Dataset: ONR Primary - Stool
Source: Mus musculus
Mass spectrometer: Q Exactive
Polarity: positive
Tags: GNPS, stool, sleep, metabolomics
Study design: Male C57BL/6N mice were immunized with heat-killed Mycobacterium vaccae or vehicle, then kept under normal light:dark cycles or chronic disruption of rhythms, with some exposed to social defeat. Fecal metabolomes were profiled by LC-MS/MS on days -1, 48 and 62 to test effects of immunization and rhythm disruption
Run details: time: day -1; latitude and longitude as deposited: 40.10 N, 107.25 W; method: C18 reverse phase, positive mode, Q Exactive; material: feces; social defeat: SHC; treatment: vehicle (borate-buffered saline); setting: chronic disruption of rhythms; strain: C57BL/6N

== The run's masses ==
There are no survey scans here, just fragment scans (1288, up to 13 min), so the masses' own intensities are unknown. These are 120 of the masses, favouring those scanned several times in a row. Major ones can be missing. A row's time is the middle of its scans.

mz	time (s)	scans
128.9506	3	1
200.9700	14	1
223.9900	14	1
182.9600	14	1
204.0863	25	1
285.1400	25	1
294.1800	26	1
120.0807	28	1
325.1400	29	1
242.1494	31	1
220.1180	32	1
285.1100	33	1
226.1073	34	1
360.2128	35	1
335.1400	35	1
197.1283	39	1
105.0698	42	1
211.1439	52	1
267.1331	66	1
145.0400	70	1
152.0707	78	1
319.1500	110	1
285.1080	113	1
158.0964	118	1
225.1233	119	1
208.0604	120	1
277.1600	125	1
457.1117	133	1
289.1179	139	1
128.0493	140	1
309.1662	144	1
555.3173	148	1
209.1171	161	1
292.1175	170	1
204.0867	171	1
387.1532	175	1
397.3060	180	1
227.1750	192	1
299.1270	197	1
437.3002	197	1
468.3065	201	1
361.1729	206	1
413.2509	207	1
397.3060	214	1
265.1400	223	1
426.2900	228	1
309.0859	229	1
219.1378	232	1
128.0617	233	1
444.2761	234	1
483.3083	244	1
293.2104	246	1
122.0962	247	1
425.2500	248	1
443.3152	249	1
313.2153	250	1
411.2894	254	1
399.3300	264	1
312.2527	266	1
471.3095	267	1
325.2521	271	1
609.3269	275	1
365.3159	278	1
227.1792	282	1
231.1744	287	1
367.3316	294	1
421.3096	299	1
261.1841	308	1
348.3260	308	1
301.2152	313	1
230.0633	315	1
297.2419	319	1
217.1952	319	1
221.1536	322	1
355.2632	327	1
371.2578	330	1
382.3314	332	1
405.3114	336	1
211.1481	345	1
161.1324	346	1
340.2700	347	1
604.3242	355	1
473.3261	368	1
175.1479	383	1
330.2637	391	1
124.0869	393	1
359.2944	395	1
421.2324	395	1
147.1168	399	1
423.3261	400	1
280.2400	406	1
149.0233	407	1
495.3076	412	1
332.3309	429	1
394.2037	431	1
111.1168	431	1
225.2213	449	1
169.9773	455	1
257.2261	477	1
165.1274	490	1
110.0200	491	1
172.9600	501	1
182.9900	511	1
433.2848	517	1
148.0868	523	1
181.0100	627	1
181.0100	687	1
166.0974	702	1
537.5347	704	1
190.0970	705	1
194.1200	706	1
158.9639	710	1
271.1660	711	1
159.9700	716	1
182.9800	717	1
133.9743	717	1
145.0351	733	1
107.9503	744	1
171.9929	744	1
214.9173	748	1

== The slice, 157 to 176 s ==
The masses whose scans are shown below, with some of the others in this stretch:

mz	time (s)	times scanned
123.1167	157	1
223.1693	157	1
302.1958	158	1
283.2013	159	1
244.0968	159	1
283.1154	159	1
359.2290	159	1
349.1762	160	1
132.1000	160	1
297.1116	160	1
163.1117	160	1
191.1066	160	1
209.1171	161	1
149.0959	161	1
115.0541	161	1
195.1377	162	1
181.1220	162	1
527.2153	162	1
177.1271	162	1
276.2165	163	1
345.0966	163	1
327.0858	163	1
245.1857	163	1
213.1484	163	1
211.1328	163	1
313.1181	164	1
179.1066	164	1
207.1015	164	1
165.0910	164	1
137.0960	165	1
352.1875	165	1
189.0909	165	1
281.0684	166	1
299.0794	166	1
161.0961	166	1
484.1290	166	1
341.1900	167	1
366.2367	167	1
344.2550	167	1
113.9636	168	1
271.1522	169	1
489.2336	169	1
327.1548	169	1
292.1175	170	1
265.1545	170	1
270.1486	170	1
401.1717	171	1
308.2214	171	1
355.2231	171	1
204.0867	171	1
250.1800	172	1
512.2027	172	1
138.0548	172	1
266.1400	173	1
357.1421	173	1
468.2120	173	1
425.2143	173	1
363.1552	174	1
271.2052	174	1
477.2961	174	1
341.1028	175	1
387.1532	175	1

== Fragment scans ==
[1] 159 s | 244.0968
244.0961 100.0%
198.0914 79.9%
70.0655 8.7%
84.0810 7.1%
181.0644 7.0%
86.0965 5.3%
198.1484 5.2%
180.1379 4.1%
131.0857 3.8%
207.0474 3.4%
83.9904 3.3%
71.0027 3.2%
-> The ion is C14H14NO3+.
Peaks:
70.0655 C4H8N+ (C10H6O3 lost)
131.0857 C10H11+ (C4H3NO3 lost)
181.0644 C13H9O+ (CH5NO2 lost)
198.0914 C13H12NO+ (CH2O2 lost)
244.0961 C14H14NO3+ precursor

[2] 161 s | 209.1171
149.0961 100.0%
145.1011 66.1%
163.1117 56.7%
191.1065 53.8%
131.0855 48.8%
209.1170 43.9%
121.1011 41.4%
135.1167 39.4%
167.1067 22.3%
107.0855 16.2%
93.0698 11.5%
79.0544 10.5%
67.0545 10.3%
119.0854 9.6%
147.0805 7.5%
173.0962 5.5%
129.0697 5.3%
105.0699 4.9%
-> Tentatively 12-hydroxyjasmonic acid, O=C(O)CC1CCC(=O)C1CC=CCCO or a related isomer (C12H18O4, [M+H-H2O]+).
Structure candidates for C12H18O4 [M+H-H2O]+, most likely first:
12-hydroxyjasmonic acid, O=C(O)CC1CCC(=O)C1CC=CCCO: 22%
4'-hydroxyjasmonic acid, CC(O)C=CCC1C(=O)CCC1CC(=O)O: 6%
something else: 72%
Peaks:
67.0545 C5H7+ (C7H10O3 lost)
79.0544 C6H7+ (C6H10O3 lost)
93.0698 C7H9+ (C5H8O3 lost)
105.0699 C8H9+ (C4H8O3 lost)
107.0855 C8H11+ (C4H6O3 lost)
119.0854 C9H11+ (C3H6O3 lost)
121.1011 C9H13+ (C3H4O3 lost)
129.0697 C10H9+
131.0855 C10H11+ (C2H6O3 lost)
135.1167 C10H15+ (C2H2O3 lost)
145.1011 C11H13+ (CH2O2 + H2O lost)
147.0805 C10H11O+ (C2H6O2 lost)
149.0961 C10H13O+ (C2H4O2 lost)
163.1117 C11H15O+ (CH2O2 lost)
167.1067 C10H15O2+ (C2H2O lost)
173.0962 C12H13O+ (2 H2O lost)
191.1065 C12H15O2+ (H2O lost)
209.1170 C12H17O3+ precursor

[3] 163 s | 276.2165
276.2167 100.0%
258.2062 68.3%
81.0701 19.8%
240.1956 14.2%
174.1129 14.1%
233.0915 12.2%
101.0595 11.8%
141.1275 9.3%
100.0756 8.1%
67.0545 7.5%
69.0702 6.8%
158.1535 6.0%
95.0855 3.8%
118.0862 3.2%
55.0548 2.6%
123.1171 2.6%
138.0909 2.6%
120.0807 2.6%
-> C14H30NO4+; most likely C14H29NO4 as [M+H]+. No structure assigned.
Peaks:
67.0545 C5H7+
69.0702 C5H9+
81.0701 C6H9+
95.0855 C7H11+
100.0756 C5H10NO+ (C9H20O3 lost)
101.0595 C5H9O2+ (C9H21NO2 lost)
118.0862 C5H12NO2+ (C9H18O2 lost)
141.1275 C9H17O+ (C5H13NO3 lost)
158.1535 C9H20NO+ (C5H10O3 lost)
174.1129 C8H16NO3+ (C6H14O lost)
240.1956 C14H26NO2+ (2 H2O lost)
258.2062 C14H28NO3+ (H2O lost)
276.2167 C14H30NO4+ precursor

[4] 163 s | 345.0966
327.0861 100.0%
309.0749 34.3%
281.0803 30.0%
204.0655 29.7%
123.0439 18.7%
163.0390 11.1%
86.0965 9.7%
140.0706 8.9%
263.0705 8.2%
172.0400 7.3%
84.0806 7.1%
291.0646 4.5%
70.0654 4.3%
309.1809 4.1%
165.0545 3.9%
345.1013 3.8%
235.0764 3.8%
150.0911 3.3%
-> C18H17O7+; most likely C18H16O7 as [M+H]+. No structure assigned. This scan alone may not settle the call.
Peaks:
123.0439 C7H7O2+
163.0390 C9H7O3+ (C9H10O4 lost)
263.0705 C17H11O3+
281.0803 C17H13O4+ (CH2O2 + H2O lost)
291.0646 C18H11O4+ (3 H2O lost)
309.0749 C18H13O5+ (2 H2O lost)
327.0861 C18H15O6+ (H2O lost)

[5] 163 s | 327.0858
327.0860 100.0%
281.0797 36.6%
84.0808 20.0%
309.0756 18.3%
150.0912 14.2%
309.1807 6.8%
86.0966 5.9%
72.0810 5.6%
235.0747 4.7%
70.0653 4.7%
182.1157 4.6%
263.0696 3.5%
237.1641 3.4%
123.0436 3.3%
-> Comes out with scan 4, and together they fit one molecule, C18H16O7, as [M+H]+ there and [M+H-H2O]+ here. Going by this scan only: Mass differences fit H2O to 309.0756, CH2O2 to 281.0797. Low-mass fragments fit 150.0912 C9H12NO+, 86.0966 C5H12N+, 84.0808 C5H10N+, 72.0810 C4H10N+, 70.0653 C4H8N+. Possible markers: 86.0966 (leucine or isoleucine immonium), 84.0808 (lysine or pipecolate immonium). Tentative formulas, best first: C10H19N2O8S+ 0.13. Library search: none.

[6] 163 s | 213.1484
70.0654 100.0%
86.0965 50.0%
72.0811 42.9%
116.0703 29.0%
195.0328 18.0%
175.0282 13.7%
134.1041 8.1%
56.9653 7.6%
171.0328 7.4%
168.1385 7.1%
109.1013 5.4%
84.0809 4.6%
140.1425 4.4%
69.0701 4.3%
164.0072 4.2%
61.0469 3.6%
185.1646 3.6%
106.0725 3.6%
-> Low-mass fragments fit 168.1385 C10H18NO+, 109.1013 C8H13+. Formula: undetermined. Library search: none.

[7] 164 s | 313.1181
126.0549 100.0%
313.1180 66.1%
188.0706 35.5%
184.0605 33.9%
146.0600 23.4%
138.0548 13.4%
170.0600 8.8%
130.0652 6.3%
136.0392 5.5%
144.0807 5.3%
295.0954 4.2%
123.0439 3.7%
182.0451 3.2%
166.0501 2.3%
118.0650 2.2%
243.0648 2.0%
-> [M+H]+ of C17H16N2O4; best candidate, uncertain: Calipyridone C, Cc1cc(O)cc(=O)n1C(Cc1c[nH]c2ccccc12)C(=O)O.
Structure candidates for C17H16N2O4 [M+H]+, most likely first:
Calipyridone C, Cc1cc(O)cc(=O)n1C(Cc1c[nH]c2ccccc12)C(=O)O: 52%
something else: 48%
Peaks:
126.0549 C6H8NO2+ (C11H9NO2 lost)
130.0652 C9H8N+ (C8H9NO4 lost)
136.0392 C7H6NO2+ (C10H11NO2 lost)
138.0548 C7H8NO2+ (C10H9NO2 lost)
144.0807 C10H10N+ (C7H7NO4 lost)
146.0600 C9H8NO+ (C8H9NO3 lost)
170.0600 C11H8NO+ (C6H9NO3 lost)
184.0605 C8H10NO4+ (C9H7N lost)
188.0706 C11H10NO2+ (C6H7NO2 lost)
313.1180 C17H17N2O4+ precursor

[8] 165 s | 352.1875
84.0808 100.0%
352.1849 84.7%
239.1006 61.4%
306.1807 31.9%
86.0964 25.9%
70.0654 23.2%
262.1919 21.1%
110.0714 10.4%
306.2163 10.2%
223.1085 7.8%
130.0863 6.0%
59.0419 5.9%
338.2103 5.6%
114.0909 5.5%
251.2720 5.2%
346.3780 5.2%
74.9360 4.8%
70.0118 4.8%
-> Low-mass fragments fit 130.0863 C6H12NO2+, 110.0714 C5H8N3+, 86.0964 C5H12N+, 84.0808 C5H10N+, 70.0654 C4H8N+. Possible markers: 86.0964 (leucine or isoleucine immonium), 84.0808 (lysine or pipecolate immonium), 70.0654 (proline immonium). Formula: undetermined. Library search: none.

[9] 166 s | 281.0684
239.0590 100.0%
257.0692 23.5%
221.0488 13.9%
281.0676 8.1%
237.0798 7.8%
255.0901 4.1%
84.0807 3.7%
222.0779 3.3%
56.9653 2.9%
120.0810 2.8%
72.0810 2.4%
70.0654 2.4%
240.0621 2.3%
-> Mass differences fit C2H2O to 239.0590. Tentative formulas, best first: C13H14ClN2O3+ 0.25. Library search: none.

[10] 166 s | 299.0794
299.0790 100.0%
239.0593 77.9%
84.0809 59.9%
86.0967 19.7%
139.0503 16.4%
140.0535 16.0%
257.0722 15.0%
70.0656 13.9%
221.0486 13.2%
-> Mass differences fit C2H4O2 to 239.0593. Low-mass fragments fit 139.0503 C6H7N2O2+, 86.0967 C5H12N+, 84.0809 C5H10N+, 70.0656 C4H8N+. Possible markers: 86.0967 (leucine or isoleucine immonium), 84.0809 (lysine or pipecolate immonium), 70.0656 (proline immonium). Formula: undetermined. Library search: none.

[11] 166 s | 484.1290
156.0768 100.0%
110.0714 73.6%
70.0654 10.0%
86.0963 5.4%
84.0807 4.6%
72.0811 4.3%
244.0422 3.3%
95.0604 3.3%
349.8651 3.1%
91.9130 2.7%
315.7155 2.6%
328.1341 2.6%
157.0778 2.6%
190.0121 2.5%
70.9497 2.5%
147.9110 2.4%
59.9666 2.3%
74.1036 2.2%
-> Low-mass fragments fit 156.0768 C6H10N3O2+, 110.0714 C5H8N3+, 86.0963 C5H12N+, 70.0654 C4H8N+. Possible markers: 110.0714 (histidine immonium). Formula: undetermined. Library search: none.

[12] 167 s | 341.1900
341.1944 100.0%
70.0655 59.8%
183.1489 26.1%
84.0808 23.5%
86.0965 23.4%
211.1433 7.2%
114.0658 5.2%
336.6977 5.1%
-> Low-mass fragments fit 114.0658 C4H8N3O+, 86.0965 C5H12N+, 84.0808 C5H10N+, 70.0655 C4H8N+. Possible markers: 86.0965 (leucine or isoleucine immonium), 84.0808 (lysine or pipecolate immonium), 70.0655 (proline immonium). Formula: undetermined. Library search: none.

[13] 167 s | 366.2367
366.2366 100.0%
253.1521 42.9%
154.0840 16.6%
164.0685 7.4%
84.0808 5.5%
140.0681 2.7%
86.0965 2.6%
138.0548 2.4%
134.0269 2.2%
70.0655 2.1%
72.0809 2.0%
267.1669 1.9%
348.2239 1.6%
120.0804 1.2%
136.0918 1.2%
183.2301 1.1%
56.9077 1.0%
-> C17H33N3NaO4+; most likely C17H33N3O4 as [M+Na]+. No structure assigned.
Peaks:
70.0655 C4H8N+
72.0809 C4H10N+
84.0808 C5H10N+
86.0965 C5H12N+
138.0548 C7H8NO2+
140.0681 C5H11NNaO2+
154.0840 C6H13NNaO2+
164.0685 C7H11NNaO2+
253.1521 C11H22N2NaO3+ (C6H11NO lost)
366.2366 C17H33N3NaO4+ precursor

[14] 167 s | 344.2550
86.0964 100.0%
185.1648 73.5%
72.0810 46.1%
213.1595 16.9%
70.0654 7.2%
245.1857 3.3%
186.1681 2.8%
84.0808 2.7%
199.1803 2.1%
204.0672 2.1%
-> Appears at about the same time as scan 13, and the two masses fit one molecule, C17H33N3O4, as [M+Na]+ there and [M+H]+ here. That would make the ion C17H34N3O4+.
Structure candidates for C17H33N3O4 [M+H]+, most likely first:
Val-Ile-Ile, CCC(C)C(NC(=O)C(NC(=O)C(N)C(C)C)C(C)CC)C(=O)O: 6%
Val-Ile-Leu, CCC(C)C(NC(=O)C(N)C(C)C)C(=O)NC(CC(C)C)C(=O)O: 4%
Val-Leu-Ile, CCC(C)C(NC(=O)C(CC(C)C)NC(=O)C(N)C(C)C)C(=O)O: 3%
something else: 87%
Peaks:
70.0654 C4H8N+
72.0810 C4H10N+
86.0964 C5H12N+
185.1648 C10H21N2O+ (C7H13NO3 lost)
213.1595 C11H21N2O2+ (C6H13NO2 lost)

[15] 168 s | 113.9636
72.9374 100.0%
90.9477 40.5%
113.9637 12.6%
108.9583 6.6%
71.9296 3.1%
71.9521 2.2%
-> Reads as iron adduct ion (FeC2H4NO+).

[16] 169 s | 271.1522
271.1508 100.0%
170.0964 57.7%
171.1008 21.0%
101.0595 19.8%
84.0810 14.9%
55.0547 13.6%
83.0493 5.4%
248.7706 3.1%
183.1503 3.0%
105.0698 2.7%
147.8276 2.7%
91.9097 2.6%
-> C17H20NO2+; most likely C17H20NO2 as [M]+. No structure assigned. What was isolated is the M+1 isotope of that ion.

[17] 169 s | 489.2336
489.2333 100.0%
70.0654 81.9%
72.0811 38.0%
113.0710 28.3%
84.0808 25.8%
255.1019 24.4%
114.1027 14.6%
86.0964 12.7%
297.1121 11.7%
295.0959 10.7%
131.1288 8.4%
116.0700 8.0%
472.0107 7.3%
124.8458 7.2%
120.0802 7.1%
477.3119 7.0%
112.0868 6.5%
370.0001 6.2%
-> C24H33N4O7+; most likely C24H32N4O7 as [M+H]+. No structure assigned. This scan alone may not settle the call.
Peaks:
70.0654 C4H8N+
72.0811 C4H10N+
84.0808 C5H10N+
86.0964 C5H12N+
112.0868 C5H10N3+
113.0710 C5H9N2O+
114.1027 C5H12N3+
116.0700 C5H10NO2+
120.0802 C8H10N+
131.1288 C5H15N4+
255.1019 C16H15O3+
295.0959 C18H15O4+ (C6H18N4O3 lost)
297.1121 C18H17O4+ (C6H16N4O3 lost)
489.2333 C24H33N4O7+ precursor

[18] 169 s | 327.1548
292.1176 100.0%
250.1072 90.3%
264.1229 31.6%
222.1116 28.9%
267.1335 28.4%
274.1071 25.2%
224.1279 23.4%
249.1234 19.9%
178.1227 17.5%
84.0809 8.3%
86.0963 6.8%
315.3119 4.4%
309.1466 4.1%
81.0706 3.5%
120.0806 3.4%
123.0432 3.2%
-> Ion formula probably C15H23N2O6+.
Peaks:
84.0809 C5H10N+
86.0963 C5H12N+
178.1227 C11H16NO+ (C4H7NO5 lost)
222.1116 C12H16NO3+ (C3H7NO3 lost)
224.1279 C12H18NO3+ (C3H5NO3 lost)
249.1234 C13H17N2O3+ (C2H6O3 lost)
250.1072 C13H16NO4+ (C2H7NO2 lost)
264.1229 C14H18NO4+ (CH5NO2 lost)
267.1335 C13H19N2O4+ (C2H4O2 lost)
274.1071 C15H16NO4+ (2 H2O + NH3 lost)
292.1176 C15H18NO5+ (H2O + NH3 lost)

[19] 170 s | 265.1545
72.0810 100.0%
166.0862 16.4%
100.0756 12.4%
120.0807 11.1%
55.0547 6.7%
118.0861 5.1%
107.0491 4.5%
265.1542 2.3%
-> C14H21N2O3+; most likely C14H20N2O3 as [M+H]+. No structure assigned. Class: Carboxylic acids and derivatives.
Structure candidates for C14H20N2O3 [M+H]+, most likely first:
Valylphenylalanine, CC(C)C(N)C(=O)NC(Cc1ccccc1)C(=O)O: 39%
something else: 61%
Peaks:
55.0547 C4H7+
72.0810 C4H10N+ (C10H11NO3 lost)
100.0756 C5H10NO+ (C9H11NO2 lost)
107.0491 C7H7O+ (C7H14N2O2 lost)
118.0861 C5H12NO2+ (C9H9NO lost)
120.0807 C8H10N+ (C6H11NO3 lost)
166.0862 C9H12NO2+ (C5H9NO lost)
265.1542 C14H21N2O3+ precursor

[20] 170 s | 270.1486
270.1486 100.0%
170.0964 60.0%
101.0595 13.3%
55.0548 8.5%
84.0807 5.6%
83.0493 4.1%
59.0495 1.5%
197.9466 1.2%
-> C17H20NO2+; most likely C17H20NO2 as [M]+. No structure assigned.
Structure candidates for C17H20NO2 [M]+, most likely first:
O=C(O)CCCC[n+]1ccc(Cc2ccccc2)cc1 (in silico): 9%
O=C(O)CCCC[n+]1cccc(Cc2ccccc2)c1 (in silico): 8%
something else: 83%
Peaks:
55.0548 C4H7+
83.0493 C5H7O+ (C12H13NO lost)
84.0807 C5H10N+ (C12H10O2 lost)
101.0595 C5H9O2+ (C12H11N lost)
170.0964 C12H12N+ (C5H8O2 lost)
270.1486 C17H20NO2+ precursor

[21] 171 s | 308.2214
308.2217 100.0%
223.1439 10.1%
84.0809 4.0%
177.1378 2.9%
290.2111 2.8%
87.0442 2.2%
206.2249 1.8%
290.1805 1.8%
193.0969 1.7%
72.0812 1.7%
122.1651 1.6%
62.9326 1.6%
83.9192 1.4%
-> Ion formula probably C18H30NO3+. This ion alone may not settle the call.

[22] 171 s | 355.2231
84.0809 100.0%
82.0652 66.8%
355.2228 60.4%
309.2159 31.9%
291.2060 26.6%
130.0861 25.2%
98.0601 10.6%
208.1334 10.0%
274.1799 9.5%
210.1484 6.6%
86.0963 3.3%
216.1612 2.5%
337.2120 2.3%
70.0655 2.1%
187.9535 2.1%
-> Low-mass fragments fit 130.0861 C6H12NO2+, 98.0601 C5H8NO+, 84.0809 C5H10N+, 82.0652 C5H8N+. Possible markers: 84.0809 (lysine or pipecolate immonium). Formula: undetermined. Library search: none.

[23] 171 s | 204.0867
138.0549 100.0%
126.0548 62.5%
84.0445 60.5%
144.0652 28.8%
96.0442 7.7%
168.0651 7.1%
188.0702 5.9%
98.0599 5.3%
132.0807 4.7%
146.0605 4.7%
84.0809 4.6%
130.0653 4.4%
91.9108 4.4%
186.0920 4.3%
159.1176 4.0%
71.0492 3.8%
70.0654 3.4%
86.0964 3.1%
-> Neutral formula C8H15NO6 ([M+H-H2O]+); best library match N-acetylglucosamine, SMILES CC(=O)NC1C(O)OC(CO)C(O)C1O.
Peaks:
84.0445 C4H6NO+ (C4H8O4 lost)
96.0442 C5H6NO+ (C3H8O4 lost)
98.0599 C5H8NO+ (C3H6O4 lost)
126.0548 C6H8NO2+ (C2H6O3 lost)
138.0549 C7H8NO2+
144.0652 C6H10NO3+ (C2H4O2 lost)
168.0651 C8H10NO3+ (2 H2O lost)

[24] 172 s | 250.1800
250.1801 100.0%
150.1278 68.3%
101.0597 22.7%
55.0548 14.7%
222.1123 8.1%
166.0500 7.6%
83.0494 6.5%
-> The ion is C15H24NO2+.
Peaks:
55.0548 C4H7+ (C11H17NO2 lost)
83.0494 C5H7O+ (C10H17NO lost)
101.0597 C5H9O2+ (C10H15N lost)
150.1278 C10H16N+ (C5H8O2 lost)
250.1801 C15H24NO2+ precursor

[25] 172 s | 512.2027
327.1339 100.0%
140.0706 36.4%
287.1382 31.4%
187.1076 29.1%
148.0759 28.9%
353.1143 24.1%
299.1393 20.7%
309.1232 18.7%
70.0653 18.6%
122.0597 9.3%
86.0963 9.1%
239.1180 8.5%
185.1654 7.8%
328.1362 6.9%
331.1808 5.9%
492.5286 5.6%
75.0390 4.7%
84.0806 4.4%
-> Ion formula probably C26H30N3O8+.
Peaks:
70.0653 C4H8N+
84.0806 C5H10N+
86.0963 C5H12N+
122.0597 C7H8NO+
140.0706 C7H10NO2+
148.0759 C9H10NO+
185.1654 C10H21N2O+
187.1076 C8H15N2O3+
239.1180 C15H15N2O+
287.1382 C16H19N2O3+
299.1393 C17H19N2O3+
309.1232 C18H17N2O3+
327.1339 C18H19N2O4+ (C8H11NO4 lost)
331.1808 C22H23N2O+ (C4H7NO7 lost)
353.1143 C19H17N2O5+ (C7H13NO3 lost)

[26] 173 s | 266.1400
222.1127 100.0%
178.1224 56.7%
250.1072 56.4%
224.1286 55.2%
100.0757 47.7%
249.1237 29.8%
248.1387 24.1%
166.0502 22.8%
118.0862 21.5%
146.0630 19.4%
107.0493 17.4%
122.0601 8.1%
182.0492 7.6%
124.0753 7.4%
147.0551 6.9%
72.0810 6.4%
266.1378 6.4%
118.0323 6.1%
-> Mass differences fit C2H2O to 224.1286. Low-mass fragments fit 122.0601 C7H8NO+, 118.0862 C5H12NO2+, 107.0493 C7H7O+, 100.0757 C5H10NO+, 72.0810 C4H10N+. Formula: undetermined. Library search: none.

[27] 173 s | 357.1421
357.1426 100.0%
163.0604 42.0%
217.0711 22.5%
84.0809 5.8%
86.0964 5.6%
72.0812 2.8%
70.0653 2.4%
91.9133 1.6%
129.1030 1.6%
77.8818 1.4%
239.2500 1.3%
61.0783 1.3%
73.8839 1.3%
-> The ion is C17H22N2NaO5+. This ion alone may not settle the call.
Peaks:
70.0653 C4H8N+
72.0812 C4H10N+
84.0809 C5H10N+
86.0964 C5H12N+
163.0604 C6H11O5+ (C11H11N2Na lost)
217.0711 C10H12NNaO3+•
357.1426 C17H22N2NaO5+ precursor

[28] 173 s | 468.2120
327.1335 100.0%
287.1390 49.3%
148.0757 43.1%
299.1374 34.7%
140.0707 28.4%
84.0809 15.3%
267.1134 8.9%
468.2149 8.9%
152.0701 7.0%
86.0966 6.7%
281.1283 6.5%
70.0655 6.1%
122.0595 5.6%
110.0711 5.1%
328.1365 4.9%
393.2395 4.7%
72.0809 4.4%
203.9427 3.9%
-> Tentative formulas, best first: C25H30N3O6+ 0.63. If right, neutral C25H29N3O6, [M+H]+. If C25H30N3O6+: fragment formulas: 327.1335 C18H19N2O4+, 287.1390 C16H19N2O3+, 281.1283 C17H17N2O2+, 267.1134 C16H15N2O2+, 152.0701 C8H10NO2+, 148.0757 C9H10NO+, 140.0707 C7H10NO2+, 122.0595 C7H8NO+, 110.0711 C5H8N3+, 86.0966 C5H12N+, 84.0809 C5H10N+, 72.0809 C4H10N+, 70.0655 C4H8N+. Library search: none.

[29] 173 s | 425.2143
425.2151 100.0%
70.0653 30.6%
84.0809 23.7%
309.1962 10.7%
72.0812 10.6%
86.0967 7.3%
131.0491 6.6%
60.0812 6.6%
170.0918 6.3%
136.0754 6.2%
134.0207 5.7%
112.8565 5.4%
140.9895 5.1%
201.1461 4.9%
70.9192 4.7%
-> Low-mass fragments fit 170.0918 C7H12N3O2+, 136.0754 C8H10NO+, 86.0967 C5H12N+, 84.0809 C5H10N+, 72.0812 C4H10N+, 70.0653 C4H8N+, 60.0812 C3H10N+. Possible markers: 136.0754 (tyrosine immonium), 86.0967 (leucine or isoleucine immonium), 84.0809 (lysine or pipecolate immonium). Formula: undetermined. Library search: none.

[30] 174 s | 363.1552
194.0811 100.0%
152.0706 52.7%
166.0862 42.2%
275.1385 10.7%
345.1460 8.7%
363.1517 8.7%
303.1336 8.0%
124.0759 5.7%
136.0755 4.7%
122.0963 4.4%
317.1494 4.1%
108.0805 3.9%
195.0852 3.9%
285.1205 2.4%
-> Ion formula probably C18H23N2O6+.
Peaks:
122.0963 C8H12N+
124.0759 C7H10NO+
136.0755 C8H10NO+
152.0706 C8H10NO2+
166.0862 C9H12NO2+ (C9H11NO4 lost)
194.0811 C10H12NO3+ (C8H11NO3 lost)
275.1385 C15H19N2O3+ (C3H4O3 lost)
303.1336 C16H19N2O4+ (C2H4O2 lost)
317.1494 C17H21N2O4+ (CH2O2 lost)
363.1517 C18H23N2O6+ precursor

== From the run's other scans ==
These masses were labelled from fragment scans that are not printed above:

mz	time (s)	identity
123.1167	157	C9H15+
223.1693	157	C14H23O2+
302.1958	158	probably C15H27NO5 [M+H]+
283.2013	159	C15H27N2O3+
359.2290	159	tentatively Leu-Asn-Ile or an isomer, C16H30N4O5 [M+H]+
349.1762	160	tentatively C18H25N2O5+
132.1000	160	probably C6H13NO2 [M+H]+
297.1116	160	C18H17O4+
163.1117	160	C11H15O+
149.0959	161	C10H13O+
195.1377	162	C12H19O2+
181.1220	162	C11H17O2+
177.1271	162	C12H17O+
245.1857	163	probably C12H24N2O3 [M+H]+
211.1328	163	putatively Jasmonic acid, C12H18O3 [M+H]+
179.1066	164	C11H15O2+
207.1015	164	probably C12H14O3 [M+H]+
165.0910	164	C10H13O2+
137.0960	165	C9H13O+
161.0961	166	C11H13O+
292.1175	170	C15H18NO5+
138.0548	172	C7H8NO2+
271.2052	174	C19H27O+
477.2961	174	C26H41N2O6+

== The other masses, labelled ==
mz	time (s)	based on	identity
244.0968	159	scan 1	C14H14NO3+
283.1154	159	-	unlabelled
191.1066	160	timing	probably [M+H-2H2O]+ of the molecule that gives 209.1171 (tentatively 12-hydroxyjasmonic acid or an isomer)
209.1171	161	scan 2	tentatively 12-hydroxyjasmonic acid or an isomer, C12H18O4 [M+H-H2O]+
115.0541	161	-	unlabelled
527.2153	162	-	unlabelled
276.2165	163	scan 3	probably C14H29NO4 [M+H]+
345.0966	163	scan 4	probably C18H16O7 [M+H]+
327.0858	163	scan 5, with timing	probably [M+H-H2O]+ of the molecule that gives 345.0966 (C18H16O7)
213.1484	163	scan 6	unlabelled
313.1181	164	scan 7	tentatively Calipyridone C, C17H16N2O4 [M+H]+
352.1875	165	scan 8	unlabelled
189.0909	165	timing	probably [M+H-H2O]+ of the molecule that gives 207.1015 (C12H14O3)
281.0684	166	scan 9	unlabelled
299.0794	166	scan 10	unlabelled
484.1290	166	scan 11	unlabelled
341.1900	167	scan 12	unlabelled
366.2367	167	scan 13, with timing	probably [M+Na]+ of the molecule that gives 344.2550 (C17H33N3O4)
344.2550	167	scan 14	probably C17H33N3O4 [M+H]+
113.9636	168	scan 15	probably an iron adduct ion
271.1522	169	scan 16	perhaps an isotope peak of C17H20NO2+
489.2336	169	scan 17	probably C24H32N4O7 [M+H]+
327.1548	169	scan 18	tentatively C15H23N2O6+
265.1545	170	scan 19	probably C14H20N2O3 [M+H]+
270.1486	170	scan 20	probably C17H20NO2 [M]+
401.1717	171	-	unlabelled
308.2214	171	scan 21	tentatively C18H30NO3+
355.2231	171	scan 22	unlabelled
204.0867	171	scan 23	putatively N-acetylglucosamine, C8H15NO6 [M+H-H2O]+
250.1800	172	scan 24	C15H24NO2+
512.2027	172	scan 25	tentatively C26H30N3O8+
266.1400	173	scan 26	unlabelled
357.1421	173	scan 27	probably C17H22N2NaO5+
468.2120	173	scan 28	unlabelled
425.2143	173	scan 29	unlabelled
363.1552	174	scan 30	tentatively C18H23N2O6+
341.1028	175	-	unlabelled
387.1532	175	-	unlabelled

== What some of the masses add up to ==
- At 161 s, 2 masses probably come from one molecule, tentatively 12-hydroxyjasmonic acid or an isomer (C12H18O4): 209.1171 [M+H-H2O]+ and 191.1066 [M+H-2H2O]+.
- At 163 s, 2 masses probably come from one molecule, C18H16O7: 345.0966 [M+H]+ and 327.0858 [M+H-H2O]+.
- At 164 s, 2 masses probably come from one molecule, C12H14O3: 207.1015 [M+H]+ and 189.0909 [M+H-H2O]+.
- At 167 s, 2 masses probably come from one molecule, C17H33N3O4: 344.2550 [M+H]+ and 366.2367 [M+Na]+.